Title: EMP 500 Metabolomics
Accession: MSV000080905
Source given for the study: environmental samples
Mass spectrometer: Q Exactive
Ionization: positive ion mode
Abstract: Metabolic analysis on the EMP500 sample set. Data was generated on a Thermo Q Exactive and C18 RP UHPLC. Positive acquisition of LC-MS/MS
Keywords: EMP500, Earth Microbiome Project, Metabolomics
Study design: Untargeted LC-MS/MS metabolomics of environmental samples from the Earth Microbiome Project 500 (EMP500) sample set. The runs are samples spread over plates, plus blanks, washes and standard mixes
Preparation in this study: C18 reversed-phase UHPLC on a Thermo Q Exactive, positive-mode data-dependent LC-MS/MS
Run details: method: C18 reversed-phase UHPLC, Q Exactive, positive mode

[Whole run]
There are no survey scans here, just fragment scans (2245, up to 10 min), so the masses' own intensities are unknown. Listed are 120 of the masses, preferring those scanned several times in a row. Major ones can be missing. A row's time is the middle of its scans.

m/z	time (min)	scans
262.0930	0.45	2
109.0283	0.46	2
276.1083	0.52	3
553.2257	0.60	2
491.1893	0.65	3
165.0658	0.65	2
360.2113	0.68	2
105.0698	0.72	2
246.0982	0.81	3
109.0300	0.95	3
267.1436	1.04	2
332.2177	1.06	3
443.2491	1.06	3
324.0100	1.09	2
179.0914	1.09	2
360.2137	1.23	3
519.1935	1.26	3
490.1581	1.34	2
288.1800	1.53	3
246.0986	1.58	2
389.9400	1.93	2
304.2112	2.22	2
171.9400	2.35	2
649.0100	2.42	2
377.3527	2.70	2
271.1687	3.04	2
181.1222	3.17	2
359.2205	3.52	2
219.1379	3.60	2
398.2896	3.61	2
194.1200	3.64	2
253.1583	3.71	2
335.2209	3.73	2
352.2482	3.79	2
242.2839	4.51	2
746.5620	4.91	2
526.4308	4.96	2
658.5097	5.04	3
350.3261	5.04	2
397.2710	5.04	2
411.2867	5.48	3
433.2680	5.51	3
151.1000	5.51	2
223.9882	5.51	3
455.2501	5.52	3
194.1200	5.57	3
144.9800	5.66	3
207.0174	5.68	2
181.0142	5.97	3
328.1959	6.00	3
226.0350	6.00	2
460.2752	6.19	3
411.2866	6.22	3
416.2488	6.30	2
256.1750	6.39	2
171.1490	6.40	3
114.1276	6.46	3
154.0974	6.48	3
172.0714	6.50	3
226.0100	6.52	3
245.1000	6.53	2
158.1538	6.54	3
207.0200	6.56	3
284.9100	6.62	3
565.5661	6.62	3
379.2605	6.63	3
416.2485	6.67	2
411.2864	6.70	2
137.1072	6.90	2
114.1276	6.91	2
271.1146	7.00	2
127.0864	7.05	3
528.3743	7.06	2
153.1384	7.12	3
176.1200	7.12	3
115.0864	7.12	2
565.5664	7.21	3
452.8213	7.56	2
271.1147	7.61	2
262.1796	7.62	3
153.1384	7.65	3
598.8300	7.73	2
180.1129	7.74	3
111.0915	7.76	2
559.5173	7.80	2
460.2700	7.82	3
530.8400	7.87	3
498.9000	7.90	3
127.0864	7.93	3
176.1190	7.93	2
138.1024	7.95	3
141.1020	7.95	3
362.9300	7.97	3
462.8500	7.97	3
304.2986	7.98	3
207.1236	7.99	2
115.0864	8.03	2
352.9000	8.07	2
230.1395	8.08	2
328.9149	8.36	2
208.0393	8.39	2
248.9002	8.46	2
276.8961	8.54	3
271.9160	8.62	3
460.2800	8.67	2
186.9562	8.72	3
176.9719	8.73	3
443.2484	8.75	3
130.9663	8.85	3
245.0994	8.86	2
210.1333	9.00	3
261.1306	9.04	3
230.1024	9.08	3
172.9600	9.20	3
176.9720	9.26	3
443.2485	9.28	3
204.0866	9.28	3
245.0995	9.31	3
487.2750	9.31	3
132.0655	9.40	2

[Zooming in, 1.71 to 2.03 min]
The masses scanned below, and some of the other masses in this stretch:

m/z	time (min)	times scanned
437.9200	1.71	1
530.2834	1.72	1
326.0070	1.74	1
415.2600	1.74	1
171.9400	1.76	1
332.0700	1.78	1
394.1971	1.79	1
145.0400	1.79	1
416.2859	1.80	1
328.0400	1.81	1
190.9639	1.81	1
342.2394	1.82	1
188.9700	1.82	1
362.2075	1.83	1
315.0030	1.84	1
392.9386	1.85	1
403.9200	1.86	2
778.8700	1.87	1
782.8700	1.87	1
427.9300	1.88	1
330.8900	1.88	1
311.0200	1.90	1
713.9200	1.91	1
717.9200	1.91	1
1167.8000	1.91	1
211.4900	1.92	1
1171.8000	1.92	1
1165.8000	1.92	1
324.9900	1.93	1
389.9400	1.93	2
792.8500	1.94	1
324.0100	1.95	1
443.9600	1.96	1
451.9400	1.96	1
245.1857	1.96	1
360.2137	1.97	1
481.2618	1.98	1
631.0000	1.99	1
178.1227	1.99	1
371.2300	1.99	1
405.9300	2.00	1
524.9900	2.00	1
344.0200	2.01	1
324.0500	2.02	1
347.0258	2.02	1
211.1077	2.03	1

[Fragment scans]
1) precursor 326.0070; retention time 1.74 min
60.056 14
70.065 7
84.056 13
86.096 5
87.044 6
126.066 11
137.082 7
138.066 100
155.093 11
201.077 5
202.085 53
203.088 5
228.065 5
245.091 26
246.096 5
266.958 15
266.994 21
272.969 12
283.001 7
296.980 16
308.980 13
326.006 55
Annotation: Precursor loses NH3 to 308.980. Fragments with one fitting formula: 87.044 C4H7O2+, 86.096 C5H12N+, 70.065 C4H8N+.

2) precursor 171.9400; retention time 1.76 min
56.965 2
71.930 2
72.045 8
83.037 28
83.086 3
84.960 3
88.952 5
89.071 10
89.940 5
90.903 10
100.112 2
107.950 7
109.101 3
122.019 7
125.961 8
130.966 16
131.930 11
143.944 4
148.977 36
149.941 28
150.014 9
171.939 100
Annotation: Precursor loses CO to 143.944.

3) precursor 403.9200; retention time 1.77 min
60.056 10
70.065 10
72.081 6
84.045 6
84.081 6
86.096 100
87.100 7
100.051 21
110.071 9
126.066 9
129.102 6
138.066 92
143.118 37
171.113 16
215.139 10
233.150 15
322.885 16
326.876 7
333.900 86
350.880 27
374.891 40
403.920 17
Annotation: Fragments with one fitting formula: 138.066 C6H8N3O+, 126.066 C5H8N3O+, 100.051 C3H6N3O+, 86.096 C5H12N+, 84.081 C5H10N+, 84.045 C4H6NO+, 72.081 C4H10N+, 70.065 C4H8N+. Commonly read as 86.096 (leucine or isoleucine immonium), though other structures fit.

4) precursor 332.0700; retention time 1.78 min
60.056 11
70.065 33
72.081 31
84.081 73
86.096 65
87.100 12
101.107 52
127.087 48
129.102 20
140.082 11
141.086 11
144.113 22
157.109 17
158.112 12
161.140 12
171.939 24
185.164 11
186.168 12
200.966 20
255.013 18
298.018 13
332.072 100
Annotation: Fragments with one fitting formula: 101.107 C5H13N2+, 86.096 C5H12N+, 84.081 C5H10N+, 72.081 C4H10N+, 70.065 C4H8N+. Commonly read as 86.096 (leucine or isoleucine immonium), 84.081 (lysine or pipecolate immonium), 70.065 (proline immonium), though other structures fit.

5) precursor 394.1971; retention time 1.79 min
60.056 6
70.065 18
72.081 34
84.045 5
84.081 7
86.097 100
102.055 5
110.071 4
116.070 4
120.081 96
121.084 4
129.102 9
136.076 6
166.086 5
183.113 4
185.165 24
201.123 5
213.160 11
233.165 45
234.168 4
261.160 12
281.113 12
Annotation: Ion C19H28N3O6+, likely [M+H]+ of C19H27N3O6; structure open. (p = 0.97). Class: Carboxylic acids and derivatives.
Candidates for C19H27N3O6 [M+H]+, with the chance of each:
  Ile-Phe-Asp, CCC(C)C(N)C(=O)NC(Cc1ccccc1)C(=O)NC(CC(=O)O)C(=O)O, p=0.51
  Leu-Phe-Asp, CC(C)CC(N)C(=O)NC(Cc1ccccc1)C(=O)NC(CC(=O)O)C(=O)O, p=0.09
  something else, p=0.40
Peaks:
  m/z 70.065 C4H8N+
  m/z 72.081 C4H10N+
  m/z 84.045 C4H6NO+
  m/z 84.081 C5H10N+
  m/z 86.097 C5H12N+
  m/z 102.055 C4H8NO2+
  m/z 110.071 C5H8N3+
  m/z 120.081 C8H10N+
  m/z 129.102 C6H13N2O+
  m/z 136.076 C8H10NO+
  m/z 166.086 C9H12NO2+
  m/z 183.113 C9H15N2O2+
  m/z 185.165 C10H21N2O+
  m/z 201.123 C9H17N2O3+
  m/z 213.160 C11H21N2O2+
  m/z 233.165 C14H21N2O+
  m/z 261.160 C15H21N2O2+
  m/z 281.113 C13H17N2O5+

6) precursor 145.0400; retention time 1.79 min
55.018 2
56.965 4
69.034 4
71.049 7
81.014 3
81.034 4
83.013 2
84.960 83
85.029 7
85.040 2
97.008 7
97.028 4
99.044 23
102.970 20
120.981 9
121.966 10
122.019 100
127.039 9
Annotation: Fragments with one fitting formula: 71.049 C4H7O+.

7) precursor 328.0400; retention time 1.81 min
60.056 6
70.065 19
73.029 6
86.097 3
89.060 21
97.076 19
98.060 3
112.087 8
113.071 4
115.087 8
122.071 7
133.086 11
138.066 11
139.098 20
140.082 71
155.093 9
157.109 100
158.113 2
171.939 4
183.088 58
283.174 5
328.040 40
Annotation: Ion C11H15BrN5O2+, likely [M+H]+ of C11H14BrN5O2; structure open. (p = 0.90).
Candidates for C11H14BrN5O2 [M+H]+, with the chance of each:
  NC1=NC(CCCNC(=O)c2cc(Br)c[nH]2)C(=O)N1 (in silico), p=0.17
  something else, p=0.83
Peaks:
  m/z 70.065 C4H8N+
  m/z 73.029 C3H5O2+
  m/z 97.076 C5H9N2+
  m/z 112.087 C5H10N3+
  m/z 113.071 C5H9N2O+
  m/z 115.087 C5H11N2O+
  m/z 122.071 C6H8N3+
  m/z 138.066 C6H8N3O+
  m/z 139.098 C6H11N4+
  m/z 140.082 C6H10N3O+
  m/z 155.093 C6H11N4O+
  m/z 157.109 C6H13N4O+
  m/z 171.939 C5H3BrNO+
  m/z 183.088 C7H11N4O2+
  m/z 328.040 C11H15BrN5O2+ precursor

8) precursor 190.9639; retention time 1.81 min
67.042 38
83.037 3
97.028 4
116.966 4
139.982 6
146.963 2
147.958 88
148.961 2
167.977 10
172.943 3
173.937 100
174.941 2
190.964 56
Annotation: Likely inorganic or metal-containing ion. (p = 0.80)

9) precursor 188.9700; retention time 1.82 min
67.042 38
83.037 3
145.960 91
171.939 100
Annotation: Likely inorganic or metal-containing ion. (p = 0.65)

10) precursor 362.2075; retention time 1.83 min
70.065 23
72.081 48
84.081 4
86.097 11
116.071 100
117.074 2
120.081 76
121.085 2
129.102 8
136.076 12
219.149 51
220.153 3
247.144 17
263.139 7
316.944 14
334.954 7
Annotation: Tentatively Val-Phe-Pro, CC(C)C(N)C(=O)NC(Cc1ccccc1)C(=O)N1CCCC1C(=O)O or a related isomer (C19H27N3O4, [M+H]+). (p = 0.51).
Candidates for C19H27N3O4 [M+H]+, with the chance of each:
  Val-Phe-Pro, CC(C)C(N)C(=O)NC(Cc1ccccc1)C(=O)N1CCCC1C(=O)O, p=0.43
  something else, p=0.57
Peaks:
  m/z 70.065 C4H8N+
  m/z 72.081 C4H10N+
  m/z 84.081 C5H10N+
  m/z 86.097 C5H12N+
  m/z 116.071 C5H10NO2+
  m/z 120.081 C8H10N+
  m/z 129.102 C6H13N2O+
  m/z 136.076 C8H10NO+
  m/z 219.149 C13H19N2O+
  m/z 247.144 C14H19N2O2+
  m/z 263.139 C14H19N2O3+

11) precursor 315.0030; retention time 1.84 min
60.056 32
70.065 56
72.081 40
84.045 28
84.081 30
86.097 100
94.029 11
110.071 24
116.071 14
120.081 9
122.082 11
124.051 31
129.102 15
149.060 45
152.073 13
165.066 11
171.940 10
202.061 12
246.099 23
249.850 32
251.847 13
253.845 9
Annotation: Fragments with one fitting formula: 94.029 C5H4NO+, 86.097 C5H12N+, 84.081 C5H10N+, 84.045 C4H6NO+, 72.081 C4H10N+, 70.065 C4H8N+. Commonly read as 86.097 (leucine or isoleucine immonium), 84.081 (lysine or pipecolate immonium), 84.045 (glutamate or glutamine fragment), though other structures fit.

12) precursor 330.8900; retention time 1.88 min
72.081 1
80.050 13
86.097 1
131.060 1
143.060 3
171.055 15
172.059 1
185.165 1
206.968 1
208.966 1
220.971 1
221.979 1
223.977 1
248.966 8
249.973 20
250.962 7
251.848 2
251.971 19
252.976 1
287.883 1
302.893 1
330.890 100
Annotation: Likely inorganic or metal-containing ion. (p = 0.80)

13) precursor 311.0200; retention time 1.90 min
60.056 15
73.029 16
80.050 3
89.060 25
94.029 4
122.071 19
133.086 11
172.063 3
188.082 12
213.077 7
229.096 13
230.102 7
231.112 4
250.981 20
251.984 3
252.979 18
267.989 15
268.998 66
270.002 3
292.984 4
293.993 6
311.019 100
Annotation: Fragments with one fitting formula: 89.060 C4H9O2+, 73.029 C3H5O2+. Commonly read as 89.060 (polyethylene glycol unit), though other structures fit.

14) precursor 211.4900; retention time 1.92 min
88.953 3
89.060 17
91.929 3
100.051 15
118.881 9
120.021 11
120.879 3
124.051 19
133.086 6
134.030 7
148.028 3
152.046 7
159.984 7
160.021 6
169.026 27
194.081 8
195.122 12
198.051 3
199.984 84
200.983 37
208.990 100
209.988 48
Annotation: No annotation.

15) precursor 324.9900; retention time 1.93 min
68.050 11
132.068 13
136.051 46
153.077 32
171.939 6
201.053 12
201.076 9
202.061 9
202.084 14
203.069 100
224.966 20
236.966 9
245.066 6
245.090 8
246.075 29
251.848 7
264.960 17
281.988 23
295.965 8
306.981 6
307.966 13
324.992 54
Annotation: Ion C11H10BrN4O3+, likely [M+H]+ of C11H9BrN4O3; structure open. (p = 0.94).
Candidates for C11H9BrN4O3 [M+H]+, with the chance of each:
  O=C1NC(=O)C(=C2CCNC(=O)c3[nH]cc(Br)c32)N1, p=0.11
  O=C1N=C(C2CCNC(=O)c3[nH]c(Br)cc32)C(=O)N1 (in silico), p=0.05
  something else, p=0.84
Peaks:
  m/z 68.050 C4H6N+
  m/z 132.068 C8H8N2+•
  m/z 136.051 C6H6N3O+
  m/z 171.939 C5H3BrNO+
  m/z 201.053 C10H7N3O2+•
  m/z 201.076 C10H9N4O+
  m/z 202.061 C10H8N3O2+
  m/z 202.084 C10H10N4O+•
  m/z 203.069 C10H9N3O2+•
  m/z 224.966 C8H6BrN2O+
  m/z 236.966 C9H6BrN2O+
  m/z 245.066 C11H9N4O3+
  m/z 246.075 C11H10N4O3+•
  m/z 264.960 C10H6BrN2O2+
  m/z 281.988 C10H9BrN3O2+
  m/z 295.965 C10H7BrN3O3+
  m/z 307.966 C11H7BrN3O3+
  m/z 324.992 C11H10BrN4O3+ precursor

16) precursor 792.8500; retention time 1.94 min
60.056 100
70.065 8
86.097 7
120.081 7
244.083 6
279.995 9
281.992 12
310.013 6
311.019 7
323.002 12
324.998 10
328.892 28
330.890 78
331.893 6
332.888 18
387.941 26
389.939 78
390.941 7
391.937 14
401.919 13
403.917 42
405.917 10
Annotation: Fragments with one fitting formula: 120.081 C8H10N+, 86.097 C5H12N+, 70.065 C4H8N+.

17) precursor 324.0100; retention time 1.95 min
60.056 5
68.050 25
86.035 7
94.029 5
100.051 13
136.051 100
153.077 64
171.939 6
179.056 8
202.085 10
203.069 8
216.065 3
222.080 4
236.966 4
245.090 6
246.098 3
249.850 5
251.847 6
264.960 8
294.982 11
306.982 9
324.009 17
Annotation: Composition C11H11BrN5O2+; not identified further. (p = 1.00).
Peaks:
  m/z 68.050 C4H6N+
  m/z 94.029 C5H4NO+
  m/z 100.051 C3H6N3O+
  m/z 136.051 C6H6N3O+
  m/z 153.077 C6H9N4O+
  m/z 171.939 C5H3BrNO+
  m/z 179.056 C7H7N4O2+
  m/z 202.085 C10H10N4O+•
  m/z 264.960 C10H6BrN2O2+
  m/z 294.982 C10H8BrN4O2+
  m/z 306.982 C11H8BrN4O2+
  m/z 324.009 C11H11BrN5O2+ precursor

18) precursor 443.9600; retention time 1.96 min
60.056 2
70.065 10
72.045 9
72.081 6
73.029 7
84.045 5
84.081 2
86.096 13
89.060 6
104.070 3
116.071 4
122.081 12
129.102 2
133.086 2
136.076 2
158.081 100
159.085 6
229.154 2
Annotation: Fragments with one fitting formula: 158.081 C7H12NO3+, 122.081 C4H12NO3+, 89.060 C4H9O2+, 86.096 C5H12N+, 73.029 C3H5O2+, 72.081 C4H10N+, 72.045 C3H6NO+, 70.065 C4H8N+.

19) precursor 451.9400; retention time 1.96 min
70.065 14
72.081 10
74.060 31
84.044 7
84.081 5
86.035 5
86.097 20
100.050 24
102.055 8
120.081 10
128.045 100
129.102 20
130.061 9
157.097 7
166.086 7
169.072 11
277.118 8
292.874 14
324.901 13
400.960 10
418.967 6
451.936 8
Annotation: Fragments with one fitting formula: 120.081 C8H10N+, 102.055 C4H8NO2+, 100.050 C3H6N3O+, 86.097 C5H12N+, 84.081 C5H10N+, 84.044 C4H6NO+, 74.060 C3H8NO+, 72.081 C4H10N+, 70.065 C4H8N+. Commonly read as 86.097 (leucine or isoleucine immonium), though other structures fit.

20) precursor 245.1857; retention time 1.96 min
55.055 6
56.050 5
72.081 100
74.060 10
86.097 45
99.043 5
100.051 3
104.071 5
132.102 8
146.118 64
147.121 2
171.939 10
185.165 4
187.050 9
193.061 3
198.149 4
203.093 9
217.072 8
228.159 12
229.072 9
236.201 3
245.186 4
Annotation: Ion C12H25N2O3+, likely [M+H]+ of C12H24N2O3; structure open. (p = 0.96). Class: Carboxylic acids and derivatives.
Peaks:
  m/z 55.055 C4H7+
  m/z 56.050 C3H6N+
  m/z 72.081 C4H10N+
  m/z 74.060 C3H8NO+
  m/z 86.097 C5H12N+
  m/z 104.071 C4H10NO2+
  m/z 132.102 C6H14NO2+
  m/z 146.118 C7H16NO2+
  m/z 185.165 C10H21N2O+
  m/z 198.149 C11H20NO2+
  m/z 228.159 C12H22NO3+
  m/z 245.186 C12H25N2O3+ precursor

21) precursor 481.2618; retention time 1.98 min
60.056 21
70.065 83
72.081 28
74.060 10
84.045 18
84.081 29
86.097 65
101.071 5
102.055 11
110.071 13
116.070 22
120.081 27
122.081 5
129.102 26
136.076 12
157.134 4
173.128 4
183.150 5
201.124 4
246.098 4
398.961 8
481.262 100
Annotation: Tentative composition C21H38N4NaO7+. This ion alone may not settle the call. (p = 0.53).
Peaks:
  m/z 70.065 C4H8N+
  m/z 72.081 C4H10N+
  m/z 74.060 C3H8NO+
  m/z 84.045 C4H6NO+
  m/z 84.081 C5H10N+
  m/z 86.097 C5H12N+
  m/z 101.071 C4H9N2O+
  m/z 102.055 C4H8NO2+
  m/z 110.071 C5H8N3+
  m/z 116.070 C5H10NO2+
  m/z 120.081 C8H10N+
  m/z 122.081 C4H12NO3+
  m/z 129.102 C6H13N2O+
  m/z 136.076 C8H10NO+
  m/z 157.134 C8H17N2O+
  m/z 173.128 C8H17N2O2+
  m/z 183.150 C10H19N2O+
  m/z 246.098 C10H16NO6+
  m/z 481.262 C21H38N4NaO7+ precursor

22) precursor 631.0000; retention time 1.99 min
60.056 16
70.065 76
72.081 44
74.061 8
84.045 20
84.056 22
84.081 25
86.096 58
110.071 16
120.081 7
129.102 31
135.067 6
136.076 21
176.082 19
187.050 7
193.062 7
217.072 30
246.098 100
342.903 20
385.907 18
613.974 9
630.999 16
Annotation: Fragments with one fitting formula: 136.076 C8H10NO+, 120.081 C8H10N+, 86.096 C5H12N+, 84.081 C5H10N+, 84.045 C4H6NO+, 74.061 C3H8NO+, 72.081 C4H10N+, 70.065 C4H8N+. Commonly read as 136.076 (tyrosine immonium), 86.096 (leucine or isoleucine immonium), 84.081 (lysine or pipecolate immonium), though other structures fit.

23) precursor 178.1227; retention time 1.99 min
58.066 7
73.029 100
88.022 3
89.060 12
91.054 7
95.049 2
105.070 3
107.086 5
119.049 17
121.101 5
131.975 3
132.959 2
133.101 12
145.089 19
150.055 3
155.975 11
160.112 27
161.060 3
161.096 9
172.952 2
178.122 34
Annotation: Ion C11H16NO+, likely [M+H]+ of C11H15NO; structure open. Much of the strong signal is not assigned to this ion.

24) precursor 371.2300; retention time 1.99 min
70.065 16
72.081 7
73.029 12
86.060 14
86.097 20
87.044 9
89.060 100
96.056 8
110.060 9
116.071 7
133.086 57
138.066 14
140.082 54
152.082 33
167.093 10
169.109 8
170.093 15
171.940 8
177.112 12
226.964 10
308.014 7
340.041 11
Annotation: Fragments with one fitting formula: 133.086 C6H13O3+, 116.071 C5H10NO2+, 110.060 C6H8NO+, 96.056 C4H6N3+, 89.060 C4H9O2+, 87.044 C4H7O2+, 86.097 C5H12N+, 86.060 C4H8NO+, 73.029 C3H5O2+, 72.081 C4H10N+, 70.065 C4H8N+. Commonly read as 133.086 (polyethylene glycol unit), 89.060 (polyethylene glycol unit), 86.097 (leucine or isoleucine immonium), though other structures fit.

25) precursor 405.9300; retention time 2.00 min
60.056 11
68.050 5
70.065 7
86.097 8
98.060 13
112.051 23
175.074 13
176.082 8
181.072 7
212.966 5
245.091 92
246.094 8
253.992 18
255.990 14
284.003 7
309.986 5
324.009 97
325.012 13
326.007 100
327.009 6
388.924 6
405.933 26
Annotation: Fragments with one fitting formula: 112.051 C4H6N3O+, 98.060 C5H8NO+, 86.097 C5H12N+, 70.065 C4H8N+.

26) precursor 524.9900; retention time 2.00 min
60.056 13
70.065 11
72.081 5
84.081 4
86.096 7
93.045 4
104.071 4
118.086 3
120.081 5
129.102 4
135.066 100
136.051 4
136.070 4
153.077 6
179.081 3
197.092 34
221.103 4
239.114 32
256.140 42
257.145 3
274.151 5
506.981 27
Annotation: Precursor loses H2O to 506.981. Fragments with one fitting formula: 120.081 C8H10N+, 86.096 C5H12N+, 72.081 C4H10N+, 70.065 C4H8N+.

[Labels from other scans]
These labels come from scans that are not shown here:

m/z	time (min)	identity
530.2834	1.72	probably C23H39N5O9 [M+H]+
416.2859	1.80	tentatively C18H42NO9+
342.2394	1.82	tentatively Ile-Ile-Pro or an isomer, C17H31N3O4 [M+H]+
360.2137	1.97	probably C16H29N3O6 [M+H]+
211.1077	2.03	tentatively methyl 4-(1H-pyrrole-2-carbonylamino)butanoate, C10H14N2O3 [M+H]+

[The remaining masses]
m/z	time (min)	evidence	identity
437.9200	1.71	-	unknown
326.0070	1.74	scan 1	unknown
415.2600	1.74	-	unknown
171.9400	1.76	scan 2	unknown
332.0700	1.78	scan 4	unknown
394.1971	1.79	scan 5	probably C19H27N3O6 [M+H]+
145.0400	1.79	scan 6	unknown
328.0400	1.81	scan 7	probably C11H14BrN5O2 [M+H]+
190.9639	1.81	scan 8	probably an inorganic or metal-containing ion
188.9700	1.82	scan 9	probably an inorganic or metal-containing ion
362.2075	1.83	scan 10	tentatively Val-Phe-Pro or an isomer, C19H27N3O4 [M+H]+
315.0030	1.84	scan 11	unknown
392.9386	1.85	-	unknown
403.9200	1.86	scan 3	unknown
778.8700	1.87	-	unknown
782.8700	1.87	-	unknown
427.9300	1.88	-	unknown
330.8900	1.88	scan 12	probably an inorganic or metal-containing ion
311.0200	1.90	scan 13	unknown
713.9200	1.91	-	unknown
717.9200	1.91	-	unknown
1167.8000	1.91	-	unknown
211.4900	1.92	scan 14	unknown
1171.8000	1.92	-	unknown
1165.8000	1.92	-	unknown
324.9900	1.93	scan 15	probably C11H9BrN4O3 [M+H]+
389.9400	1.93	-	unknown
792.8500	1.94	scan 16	unknown
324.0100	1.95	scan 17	C11H11BrN5O2+
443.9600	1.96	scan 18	unknown
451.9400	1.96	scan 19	unknown
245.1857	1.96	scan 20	probably C12H24N2O3 [M+H]+
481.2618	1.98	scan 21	tentatively C21H38N4NaO7+
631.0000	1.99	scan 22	unknown
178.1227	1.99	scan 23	probably C11H15NO [M+H]+ (the spectrum may be mixed)
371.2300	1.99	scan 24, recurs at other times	unknown (perhaps background, or a peak's tail)
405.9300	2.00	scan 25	unknown
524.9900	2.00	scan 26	unknown
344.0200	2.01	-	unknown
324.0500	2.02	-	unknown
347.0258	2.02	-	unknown